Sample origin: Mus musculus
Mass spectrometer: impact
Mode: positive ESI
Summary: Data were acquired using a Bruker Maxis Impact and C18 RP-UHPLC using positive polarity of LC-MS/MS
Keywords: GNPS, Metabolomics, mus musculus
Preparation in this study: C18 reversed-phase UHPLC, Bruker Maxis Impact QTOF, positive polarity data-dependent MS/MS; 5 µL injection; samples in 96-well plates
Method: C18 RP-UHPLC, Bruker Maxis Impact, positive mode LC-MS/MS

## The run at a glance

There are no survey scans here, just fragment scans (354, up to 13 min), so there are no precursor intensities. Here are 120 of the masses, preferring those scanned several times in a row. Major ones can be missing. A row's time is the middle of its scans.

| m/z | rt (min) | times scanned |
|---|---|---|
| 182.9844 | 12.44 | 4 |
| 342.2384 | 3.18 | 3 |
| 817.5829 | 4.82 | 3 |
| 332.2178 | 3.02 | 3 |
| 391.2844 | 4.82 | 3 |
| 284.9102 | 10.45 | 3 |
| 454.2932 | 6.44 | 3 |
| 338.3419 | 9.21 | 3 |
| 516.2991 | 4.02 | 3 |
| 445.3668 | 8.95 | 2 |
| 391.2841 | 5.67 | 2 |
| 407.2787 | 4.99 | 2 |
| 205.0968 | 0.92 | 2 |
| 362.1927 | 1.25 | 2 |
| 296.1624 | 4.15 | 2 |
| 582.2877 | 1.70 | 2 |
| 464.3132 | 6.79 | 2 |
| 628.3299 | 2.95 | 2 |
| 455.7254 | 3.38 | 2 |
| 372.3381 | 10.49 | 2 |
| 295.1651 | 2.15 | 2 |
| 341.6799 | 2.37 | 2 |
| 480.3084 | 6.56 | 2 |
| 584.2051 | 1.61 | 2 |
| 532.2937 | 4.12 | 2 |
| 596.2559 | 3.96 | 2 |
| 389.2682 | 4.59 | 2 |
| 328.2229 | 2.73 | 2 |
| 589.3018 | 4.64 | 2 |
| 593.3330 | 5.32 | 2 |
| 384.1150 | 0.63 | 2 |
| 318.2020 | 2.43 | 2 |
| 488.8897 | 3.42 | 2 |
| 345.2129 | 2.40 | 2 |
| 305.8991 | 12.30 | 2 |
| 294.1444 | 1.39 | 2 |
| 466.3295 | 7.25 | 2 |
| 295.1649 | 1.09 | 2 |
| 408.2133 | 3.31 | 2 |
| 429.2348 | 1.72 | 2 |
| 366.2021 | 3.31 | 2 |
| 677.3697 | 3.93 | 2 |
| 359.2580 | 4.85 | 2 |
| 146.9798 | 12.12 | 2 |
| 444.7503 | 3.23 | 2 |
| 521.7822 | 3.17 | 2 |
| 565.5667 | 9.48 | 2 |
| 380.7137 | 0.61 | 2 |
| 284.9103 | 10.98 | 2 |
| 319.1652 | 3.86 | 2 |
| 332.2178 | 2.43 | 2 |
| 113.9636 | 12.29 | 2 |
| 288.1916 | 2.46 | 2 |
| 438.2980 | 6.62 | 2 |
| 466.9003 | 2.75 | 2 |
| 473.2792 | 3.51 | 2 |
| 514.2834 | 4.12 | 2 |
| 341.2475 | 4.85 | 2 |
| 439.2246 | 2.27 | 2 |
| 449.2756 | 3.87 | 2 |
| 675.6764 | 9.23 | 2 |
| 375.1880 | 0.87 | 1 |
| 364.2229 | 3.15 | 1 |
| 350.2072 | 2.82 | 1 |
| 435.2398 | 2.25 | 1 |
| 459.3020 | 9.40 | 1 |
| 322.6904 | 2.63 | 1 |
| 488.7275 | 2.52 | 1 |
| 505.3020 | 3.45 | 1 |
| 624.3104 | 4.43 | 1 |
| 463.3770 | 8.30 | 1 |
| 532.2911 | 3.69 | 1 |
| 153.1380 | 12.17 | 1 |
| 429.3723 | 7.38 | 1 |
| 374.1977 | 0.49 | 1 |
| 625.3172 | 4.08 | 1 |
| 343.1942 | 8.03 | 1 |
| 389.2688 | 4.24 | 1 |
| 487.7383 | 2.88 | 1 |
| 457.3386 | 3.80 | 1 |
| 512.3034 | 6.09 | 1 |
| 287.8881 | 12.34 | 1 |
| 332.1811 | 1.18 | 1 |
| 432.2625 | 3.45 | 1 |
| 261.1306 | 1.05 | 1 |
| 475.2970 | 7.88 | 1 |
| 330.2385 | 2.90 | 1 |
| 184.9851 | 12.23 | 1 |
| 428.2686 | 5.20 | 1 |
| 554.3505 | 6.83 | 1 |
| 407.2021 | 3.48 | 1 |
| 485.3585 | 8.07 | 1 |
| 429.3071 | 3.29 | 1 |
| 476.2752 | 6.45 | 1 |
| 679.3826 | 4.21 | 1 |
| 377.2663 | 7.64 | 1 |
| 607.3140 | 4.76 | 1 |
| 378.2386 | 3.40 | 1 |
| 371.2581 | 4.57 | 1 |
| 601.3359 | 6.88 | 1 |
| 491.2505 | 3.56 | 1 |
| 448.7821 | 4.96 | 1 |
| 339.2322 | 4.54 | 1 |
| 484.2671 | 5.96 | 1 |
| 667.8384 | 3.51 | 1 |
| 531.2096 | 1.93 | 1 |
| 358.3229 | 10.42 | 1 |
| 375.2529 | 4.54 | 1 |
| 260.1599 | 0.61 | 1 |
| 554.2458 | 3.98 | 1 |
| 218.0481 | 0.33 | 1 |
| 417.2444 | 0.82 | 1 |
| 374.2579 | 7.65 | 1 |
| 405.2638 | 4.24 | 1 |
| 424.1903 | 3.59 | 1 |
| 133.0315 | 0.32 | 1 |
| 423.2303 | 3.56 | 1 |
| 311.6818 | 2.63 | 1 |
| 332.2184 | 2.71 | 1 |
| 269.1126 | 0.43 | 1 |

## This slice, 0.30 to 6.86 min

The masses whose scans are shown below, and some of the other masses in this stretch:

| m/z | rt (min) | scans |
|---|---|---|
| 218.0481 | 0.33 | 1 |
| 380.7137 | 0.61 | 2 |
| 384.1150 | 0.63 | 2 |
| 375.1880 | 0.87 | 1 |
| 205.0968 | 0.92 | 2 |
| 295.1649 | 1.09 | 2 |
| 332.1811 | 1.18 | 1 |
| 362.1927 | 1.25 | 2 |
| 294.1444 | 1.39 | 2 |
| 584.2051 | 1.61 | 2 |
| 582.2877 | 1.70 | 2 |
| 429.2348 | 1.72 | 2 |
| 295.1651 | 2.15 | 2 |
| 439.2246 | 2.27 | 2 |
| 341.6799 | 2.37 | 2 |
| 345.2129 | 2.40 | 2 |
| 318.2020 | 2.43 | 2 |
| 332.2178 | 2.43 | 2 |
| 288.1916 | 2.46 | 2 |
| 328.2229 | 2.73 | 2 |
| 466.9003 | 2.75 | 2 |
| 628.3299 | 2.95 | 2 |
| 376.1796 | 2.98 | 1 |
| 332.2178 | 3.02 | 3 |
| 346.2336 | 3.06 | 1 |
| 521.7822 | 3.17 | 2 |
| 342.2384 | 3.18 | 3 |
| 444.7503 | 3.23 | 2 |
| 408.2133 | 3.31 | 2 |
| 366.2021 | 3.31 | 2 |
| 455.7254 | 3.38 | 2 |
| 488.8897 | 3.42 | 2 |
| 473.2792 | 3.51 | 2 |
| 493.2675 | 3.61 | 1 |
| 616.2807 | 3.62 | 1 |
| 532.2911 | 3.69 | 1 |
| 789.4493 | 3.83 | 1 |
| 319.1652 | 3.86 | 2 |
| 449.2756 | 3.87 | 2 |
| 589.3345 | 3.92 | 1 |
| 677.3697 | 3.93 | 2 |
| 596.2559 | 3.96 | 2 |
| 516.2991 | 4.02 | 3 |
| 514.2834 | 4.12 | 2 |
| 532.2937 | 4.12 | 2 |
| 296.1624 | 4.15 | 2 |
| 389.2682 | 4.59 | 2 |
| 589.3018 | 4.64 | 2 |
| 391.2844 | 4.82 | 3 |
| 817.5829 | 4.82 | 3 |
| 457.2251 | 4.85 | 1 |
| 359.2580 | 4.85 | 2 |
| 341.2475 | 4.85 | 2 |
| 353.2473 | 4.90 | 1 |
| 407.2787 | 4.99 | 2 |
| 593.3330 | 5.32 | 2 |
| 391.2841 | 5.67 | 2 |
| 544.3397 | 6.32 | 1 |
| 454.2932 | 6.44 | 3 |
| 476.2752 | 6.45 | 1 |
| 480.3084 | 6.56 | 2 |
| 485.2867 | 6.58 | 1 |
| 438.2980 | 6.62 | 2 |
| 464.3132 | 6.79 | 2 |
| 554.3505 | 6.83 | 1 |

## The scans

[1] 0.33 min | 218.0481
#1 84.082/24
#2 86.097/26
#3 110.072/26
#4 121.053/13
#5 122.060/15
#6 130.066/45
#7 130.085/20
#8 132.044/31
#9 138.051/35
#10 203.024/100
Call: Likely formula C8H11NO4S ([M+H]+, ion C8H12NO4S+). This scan alone may not settle the call. Confidence 0.92.
Possible structures for C8H11NO4S [M+H]+ (probability): 4-amino-5-methoxy-2-methylbenzenesulfonic acid, COc1cc(S(=O)(=O)O)c(C)cc1N: 0.25 | 4-methoxy-3-(methylamino)benzenesulfonic acid, CNc1cc(S(=O)(=O)O)ccc1OC: 0.07 | other: 0.68

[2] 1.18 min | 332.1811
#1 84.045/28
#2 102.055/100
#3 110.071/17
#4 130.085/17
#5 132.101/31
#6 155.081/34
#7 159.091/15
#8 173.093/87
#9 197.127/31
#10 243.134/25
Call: Likely formula C14H25N3O6 ([M+H]+, ion C14H26N3O6+). Confidence 0.81.

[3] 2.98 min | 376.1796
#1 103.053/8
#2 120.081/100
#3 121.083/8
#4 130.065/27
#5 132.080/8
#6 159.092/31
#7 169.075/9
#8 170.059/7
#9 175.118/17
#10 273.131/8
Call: Low-mass fragments fit 159.092 C10H11N2+, 132.080 C9H10N+, 130.065 C9H8N+. Tentative formulas, best first: C18H26N5O2S+ 0.11.

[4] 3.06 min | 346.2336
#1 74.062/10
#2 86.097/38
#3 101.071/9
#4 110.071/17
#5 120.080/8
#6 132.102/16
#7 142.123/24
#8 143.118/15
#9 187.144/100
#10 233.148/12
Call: Likely formula C16H31N3O5 ([M+H]+, ion C16H32N3O5+). Confidence 0.93.

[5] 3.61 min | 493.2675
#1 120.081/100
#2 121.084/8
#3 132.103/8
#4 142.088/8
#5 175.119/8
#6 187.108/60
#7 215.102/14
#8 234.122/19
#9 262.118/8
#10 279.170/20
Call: Likely formula C24H36N4O7 ([M+H]+, ion C24H37N4O7+). Confidence 0.97. Likely class: Polypeptides.
Possible structures for C24H36N4O7 [M+H]+ (probability): CC(C)CC(NC(=O)C(Cc1ccccc1)NC(=O)C(NC(=O)C(N)CC(=O)O)C(C)C)C(=O)O (in silico): 0.07 | CCC(C)C(NC(=O)C(Cc1ccccc1)NC(=O)C(NC(=O)C(N)CC(=O)O)C(C)C)C(=O)O (in silico): 0.03 | other: 0.90

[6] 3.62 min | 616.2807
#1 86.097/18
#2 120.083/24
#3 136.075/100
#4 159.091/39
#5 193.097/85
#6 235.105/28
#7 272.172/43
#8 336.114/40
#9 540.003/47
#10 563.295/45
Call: Low-mass fragments fit 136.075 C8H10NO+, 86.097 C5H12N+.

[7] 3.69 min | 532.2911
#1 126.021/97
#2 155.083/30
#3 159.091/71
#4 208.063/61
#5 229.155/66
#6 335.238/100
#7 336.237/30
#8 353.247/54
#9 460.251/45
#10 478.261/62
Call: Likely formula C26H45NO8S ([M+H]+, ion C26H46NO8S+). Confidence 0.94. Likely class: Steroids and steroid derivatives.

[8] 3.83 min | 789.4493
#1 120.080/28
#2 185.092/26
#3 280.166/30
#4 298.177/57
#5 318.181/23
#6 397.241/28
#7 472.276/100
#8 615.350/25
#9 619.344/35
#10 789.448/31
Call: Likely formula C38H60N8O10 ([M+H]+, ion C38H61N8O10+). Confidence 0.96. Likely class: Polypeptides.

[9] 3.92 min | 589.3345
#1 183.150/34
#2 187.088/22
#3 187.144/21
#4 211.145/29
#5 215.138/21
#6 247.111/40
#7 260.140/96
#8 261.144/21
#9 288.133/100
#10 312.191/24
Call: Ion formula probably C29H45N6O7+. Confidence 0.52.

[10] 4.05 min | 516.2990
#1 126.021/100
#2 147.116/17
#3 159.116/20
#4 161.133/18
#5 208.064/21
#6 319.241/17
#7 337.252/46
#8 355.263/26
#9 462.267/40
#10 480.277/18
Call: Likely formula C26H45NO7S ([M+H]+, ion C26H46NO7S+). Confidence 0.96. Likely class: Steroids and steroid derivatives.

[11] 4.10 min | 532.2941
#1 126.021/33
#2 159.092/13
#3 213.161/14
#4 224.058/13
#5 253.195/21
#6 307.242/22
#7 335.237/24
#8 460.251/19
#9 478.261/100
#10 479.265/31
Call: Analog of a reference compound (CC(CCC(O)C(C)C(=O)NCCS(=O)(=O)O)C1CCC2C3C(O)CC4CC(O)CCC4(C)C3CC(O)C12C); mass difference -42.0470, -C3H6. (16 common, 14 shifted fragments) Likely C26H45NO8S, observed as [M+H]+. The formula is firmer than the structure.

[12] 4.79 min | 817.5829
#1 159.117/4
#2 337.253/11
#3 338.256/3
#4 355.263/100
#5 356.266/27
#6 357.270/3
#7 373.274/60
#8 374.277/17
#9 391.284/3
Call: Composition C48H81O10+; not identified further. Confidence 1.00. Likely class: Steroids and steroid derivatives.

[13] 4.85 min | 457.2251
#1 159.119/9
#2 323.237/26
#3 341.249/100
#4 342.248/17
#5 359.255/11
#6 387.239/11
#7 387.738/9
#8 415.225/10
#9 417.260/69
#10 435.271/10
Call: Likely formula C23H36O7S ([M+H]+, ion C23H37O7S+).

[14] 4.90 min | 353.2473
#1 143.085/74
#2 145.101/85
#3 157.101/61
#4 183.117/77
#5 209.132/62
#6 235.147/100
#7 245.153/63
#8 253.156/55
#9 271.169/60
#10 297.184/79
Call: Composition C24H33O2+; not identified further. Confidence 1.00. Likely class: Steroids and steroid derivatives. May be an in-source fragment.

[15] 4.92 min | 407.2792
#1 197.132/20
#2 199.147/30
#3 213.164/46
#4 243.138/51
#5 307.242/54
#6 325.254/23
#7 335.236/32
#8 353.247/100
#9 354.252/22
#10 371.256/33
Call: Level 2: 3-alpha-7-beta-12-keto | C24H38O5 | [M+H]+ | CC(CCC(=O)O)C1CCC2C3C(O)CC4CC(O)CCC4(C)C3CC(=O)C12C Regioisomers cannot be ruled out by MS2. Compound class: Steroids and steroid derivatives.

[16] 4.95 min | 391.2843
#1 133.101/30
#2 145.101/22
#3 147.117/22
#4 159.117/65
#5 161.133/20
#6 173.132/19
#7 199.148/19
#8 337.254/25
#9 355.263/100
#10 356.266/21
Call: Composition C24H39O4+; not identified further. Confidence 1.00. Likely class: Steroids and steroid derivatives.

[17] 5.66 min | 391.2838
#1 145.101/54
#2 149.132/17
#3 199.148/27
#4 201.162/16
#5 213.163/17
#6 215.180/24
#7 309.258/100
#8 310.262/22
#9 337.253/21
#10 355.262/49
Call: Level 2: 12-Ketolithocholic acid | C24H38O4 | [M+H]+ | CC(CCC(=O)O)C1CCC2C3CCC4CC(O)CCC4(C)C3CC(=O)C12C. Belongs to Lipids and lipid-like molecules / Steroids and steroid derivatives.

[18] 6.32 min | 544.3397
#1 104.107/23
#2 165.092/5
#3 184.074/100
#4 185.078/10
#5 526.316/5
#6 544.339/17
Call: lysophosphatidylcholine; LPC 20:4; C28H50NO7P; [M+H]+.

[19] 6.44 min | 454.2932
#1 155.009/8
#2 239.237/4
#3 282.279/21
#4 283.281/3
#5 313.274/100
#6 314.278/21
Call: LPE 16:0, C21H44NO7P, [M+H]+; lysophosphatidylethanolamine by its class-specific fragments.

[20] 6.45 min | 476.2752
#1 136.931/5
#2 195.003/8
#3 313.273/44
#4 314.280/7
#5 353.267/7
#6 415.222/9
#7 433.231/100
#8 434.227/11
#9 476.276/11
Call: Comes out with scan 19, and together they fit one molecule, C21H44NO7P, as [M+H]+ there and [M+Na]+ here. C21H44NO7P, seen as [M+Na]+: LPE 16:0. The spectrum gives chain length, not branching or attachment site. Belongs to lysophosphatidylethanolamine.

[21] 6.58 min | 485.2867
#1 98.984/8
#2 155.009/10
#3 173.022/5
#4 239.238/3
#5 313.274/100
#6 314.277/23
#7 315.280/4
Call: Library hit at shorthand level: LPG 16:0 | C22H45O9P | [M+H]+. (lysophosphatidylglycerol)

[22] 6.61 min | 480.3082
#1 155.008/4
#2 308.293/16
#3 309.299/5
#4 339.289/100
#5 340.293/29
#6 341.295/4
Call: Fragments are those of a lysophosphatidylethanolamine. Mass fits LPE 18:1, C23H46NO7P, as [M+H]+.

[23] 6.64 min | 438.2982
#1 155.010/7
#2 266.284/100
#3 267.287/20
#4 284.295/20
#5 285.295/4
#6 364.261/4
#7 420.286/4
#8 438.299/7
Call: Lipid LPE O-16:1 (C21H44NO6P, [M+H]+), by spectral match. (ether lysophosphatidylethanolamine)

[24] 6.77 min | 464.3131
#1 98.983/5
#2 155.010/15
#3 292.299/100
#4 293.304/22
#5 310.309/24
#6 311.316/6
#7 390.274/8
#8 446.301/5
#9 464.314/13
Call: Likely formula C23H46NO6P ([M+H]+, ion C23H47NO6P+). Confidence 0.99. Likely class: Glycerophospholipids.
Possible structures for C23H46NO6P [M+H]+ (probability): CCCCCC=CCC=CCCCCCCCCNCCOP(=O)(O)OCC(O)CO (in silico): 0.14 | other: 0.86

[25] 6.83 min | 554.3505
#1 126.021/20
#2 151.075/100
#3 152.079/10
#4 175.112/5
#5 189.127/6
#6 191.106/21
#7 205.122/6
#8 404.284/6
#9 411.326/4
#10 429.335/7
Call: Likely formula C30H51NO6S ([M+H]+, ion C30H52NO6S+). Confidence 0.99. Likely class: Prenol lipids.
Possible structures for C30H51NO6S [M+H]+ (probability): Cc1c(O)cc2c(c1C)OC(C)(CCCC(C)CCCC(C)CCCC(C)C(=O)NCCS(=O)(=O)O)CC2 (in silico): 0.21 | other: 0.79

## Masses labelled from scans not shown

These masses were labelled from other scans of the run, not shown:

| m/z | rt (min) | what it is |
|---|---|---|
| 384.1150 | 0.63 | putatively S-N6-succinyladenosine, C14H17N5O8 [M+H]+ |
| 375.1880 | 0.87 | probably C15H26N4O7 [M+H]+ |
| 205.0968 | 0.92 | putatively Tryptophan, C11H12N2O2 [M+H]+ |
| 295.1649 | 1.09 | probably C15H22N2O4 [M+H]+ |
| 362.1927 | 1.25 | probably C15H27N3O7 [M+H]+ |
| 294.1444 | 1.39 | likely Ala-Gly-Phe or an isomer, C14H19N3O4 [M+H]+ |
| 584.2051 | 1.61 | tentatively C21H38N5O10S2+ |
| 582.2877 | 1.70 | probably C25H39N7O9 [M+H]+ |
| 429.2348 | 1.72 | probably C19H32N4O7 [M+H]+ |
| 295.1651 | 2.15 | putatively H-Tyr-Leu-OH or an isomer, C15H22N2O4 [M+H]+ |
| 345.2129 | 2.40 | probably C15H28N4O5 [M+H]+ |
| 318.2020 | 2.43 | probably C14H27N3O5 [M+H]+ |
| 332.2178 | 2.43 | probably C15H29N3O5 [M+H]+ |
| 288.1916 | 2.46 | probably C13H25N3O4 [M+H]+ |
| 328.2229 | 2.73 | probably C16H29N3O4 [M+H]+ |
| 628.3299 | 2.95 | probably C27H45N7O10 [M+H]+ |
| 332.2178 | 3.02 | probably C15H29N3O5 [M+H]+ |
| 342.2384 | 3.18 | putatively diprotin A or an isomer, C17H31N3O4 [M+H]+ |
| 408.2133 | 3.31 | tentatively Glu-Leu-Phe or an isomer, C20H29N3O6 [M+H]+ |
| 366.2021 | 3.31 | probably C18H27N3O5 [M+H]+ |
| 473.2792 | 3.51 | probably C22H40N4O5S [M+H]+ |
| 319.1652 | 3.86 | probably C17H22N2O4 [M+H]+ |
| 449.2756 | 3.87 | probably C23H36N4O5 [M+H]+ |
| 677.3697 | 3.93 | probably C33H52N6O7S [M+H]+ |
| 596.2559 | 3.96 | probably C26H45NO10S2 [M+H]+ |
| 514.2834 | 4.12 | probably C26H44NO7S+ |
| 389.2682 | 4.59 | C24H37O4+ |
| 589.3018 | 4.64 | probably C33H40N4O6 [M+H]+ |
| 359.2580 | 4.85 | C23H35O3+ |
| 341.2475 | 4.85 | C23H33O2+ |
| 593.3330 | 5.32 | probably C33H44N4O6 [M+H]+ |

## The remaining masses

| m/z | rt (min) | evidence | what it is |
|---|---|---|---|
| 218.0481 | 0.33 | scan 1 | probably C8H11NO4S [M+H]+ |
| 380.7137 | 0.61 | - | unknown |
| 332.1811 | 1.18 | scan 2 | probably C14H25N3O6 [M+H]+ |
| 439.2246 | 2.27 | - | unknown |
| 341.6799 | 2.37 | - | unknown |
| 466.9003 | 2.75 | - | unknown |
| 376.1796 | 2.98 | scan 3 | unknown |
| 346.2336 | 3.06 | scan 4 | probably C16H31N3O5 [M+H]+ |
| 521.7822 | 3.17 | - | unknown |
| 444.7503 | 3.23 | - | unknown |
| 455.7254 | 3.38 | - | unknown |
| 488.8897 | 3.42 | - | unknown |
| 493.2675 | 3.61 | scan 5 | probably C24H36N4O7 [M+H]+ |
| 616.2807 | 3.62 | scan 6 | unknown |
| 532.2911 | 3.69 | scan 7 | probably C26H45NO8S [M+H]+ |
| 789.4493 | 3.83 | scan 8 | probably C38H60N8O10 [M+H]+ |
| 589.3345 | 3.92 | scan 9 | tentatively C29H45N6O7+ |
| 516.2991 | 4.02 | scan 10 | probably C26H45NO7S [M+H]+ |
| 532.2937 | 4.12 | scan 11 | probably C26H45NO8S [M+H]+ |
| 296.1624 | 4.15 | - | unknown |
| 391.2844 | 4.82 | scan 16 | C24H39O4+ |
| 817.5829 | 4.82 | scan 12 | C48H81O10+ |
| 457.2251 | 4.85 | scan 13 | probably C23H36O7S [M+H]+ |
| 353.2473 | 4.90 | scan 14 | C24H33O2+ |
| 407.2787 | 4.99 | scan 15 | putatively 3-alpha-7-beta-12-keto, C24H38O5 [M+H]+ |
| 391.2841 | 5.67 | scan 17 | putatively 12-Ketolithocholic acid, C24H38O4 [M+H]+ |
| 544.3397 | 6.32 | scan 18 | LPC 20:4, C28H50NO7P [M+H]+ |
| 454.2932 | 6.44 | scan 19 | LPE 16:0, C21H44NO7P [M+H]+ |
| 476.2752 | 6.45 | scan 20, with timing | probably [M+Na]+ of the molecule that gives 454.2932 (LPE 16:0) |
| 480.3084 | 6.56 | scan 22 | LPE 18:1, C23H46NO7P [M+H]+ |
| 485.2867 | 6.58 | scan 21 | putatively LPG 16:0, C22H45O9P [M+H]+ |
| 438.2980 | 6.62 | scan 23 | putatively LPE O-16:1, C21H44NO6P [M+H]+ |
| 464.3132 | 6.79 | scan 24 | probably C23H46NO6P [M+H]+ |
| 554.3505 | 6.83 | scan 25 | probably C30H51NO6S [M+H]+ |

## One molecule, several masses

- At 6.44 min, 2 masses probably come from one molecule, LPE 16:0 (C21H44NO7P): 454.2932 [M+H]+ and 476.2752 [M+Na]+.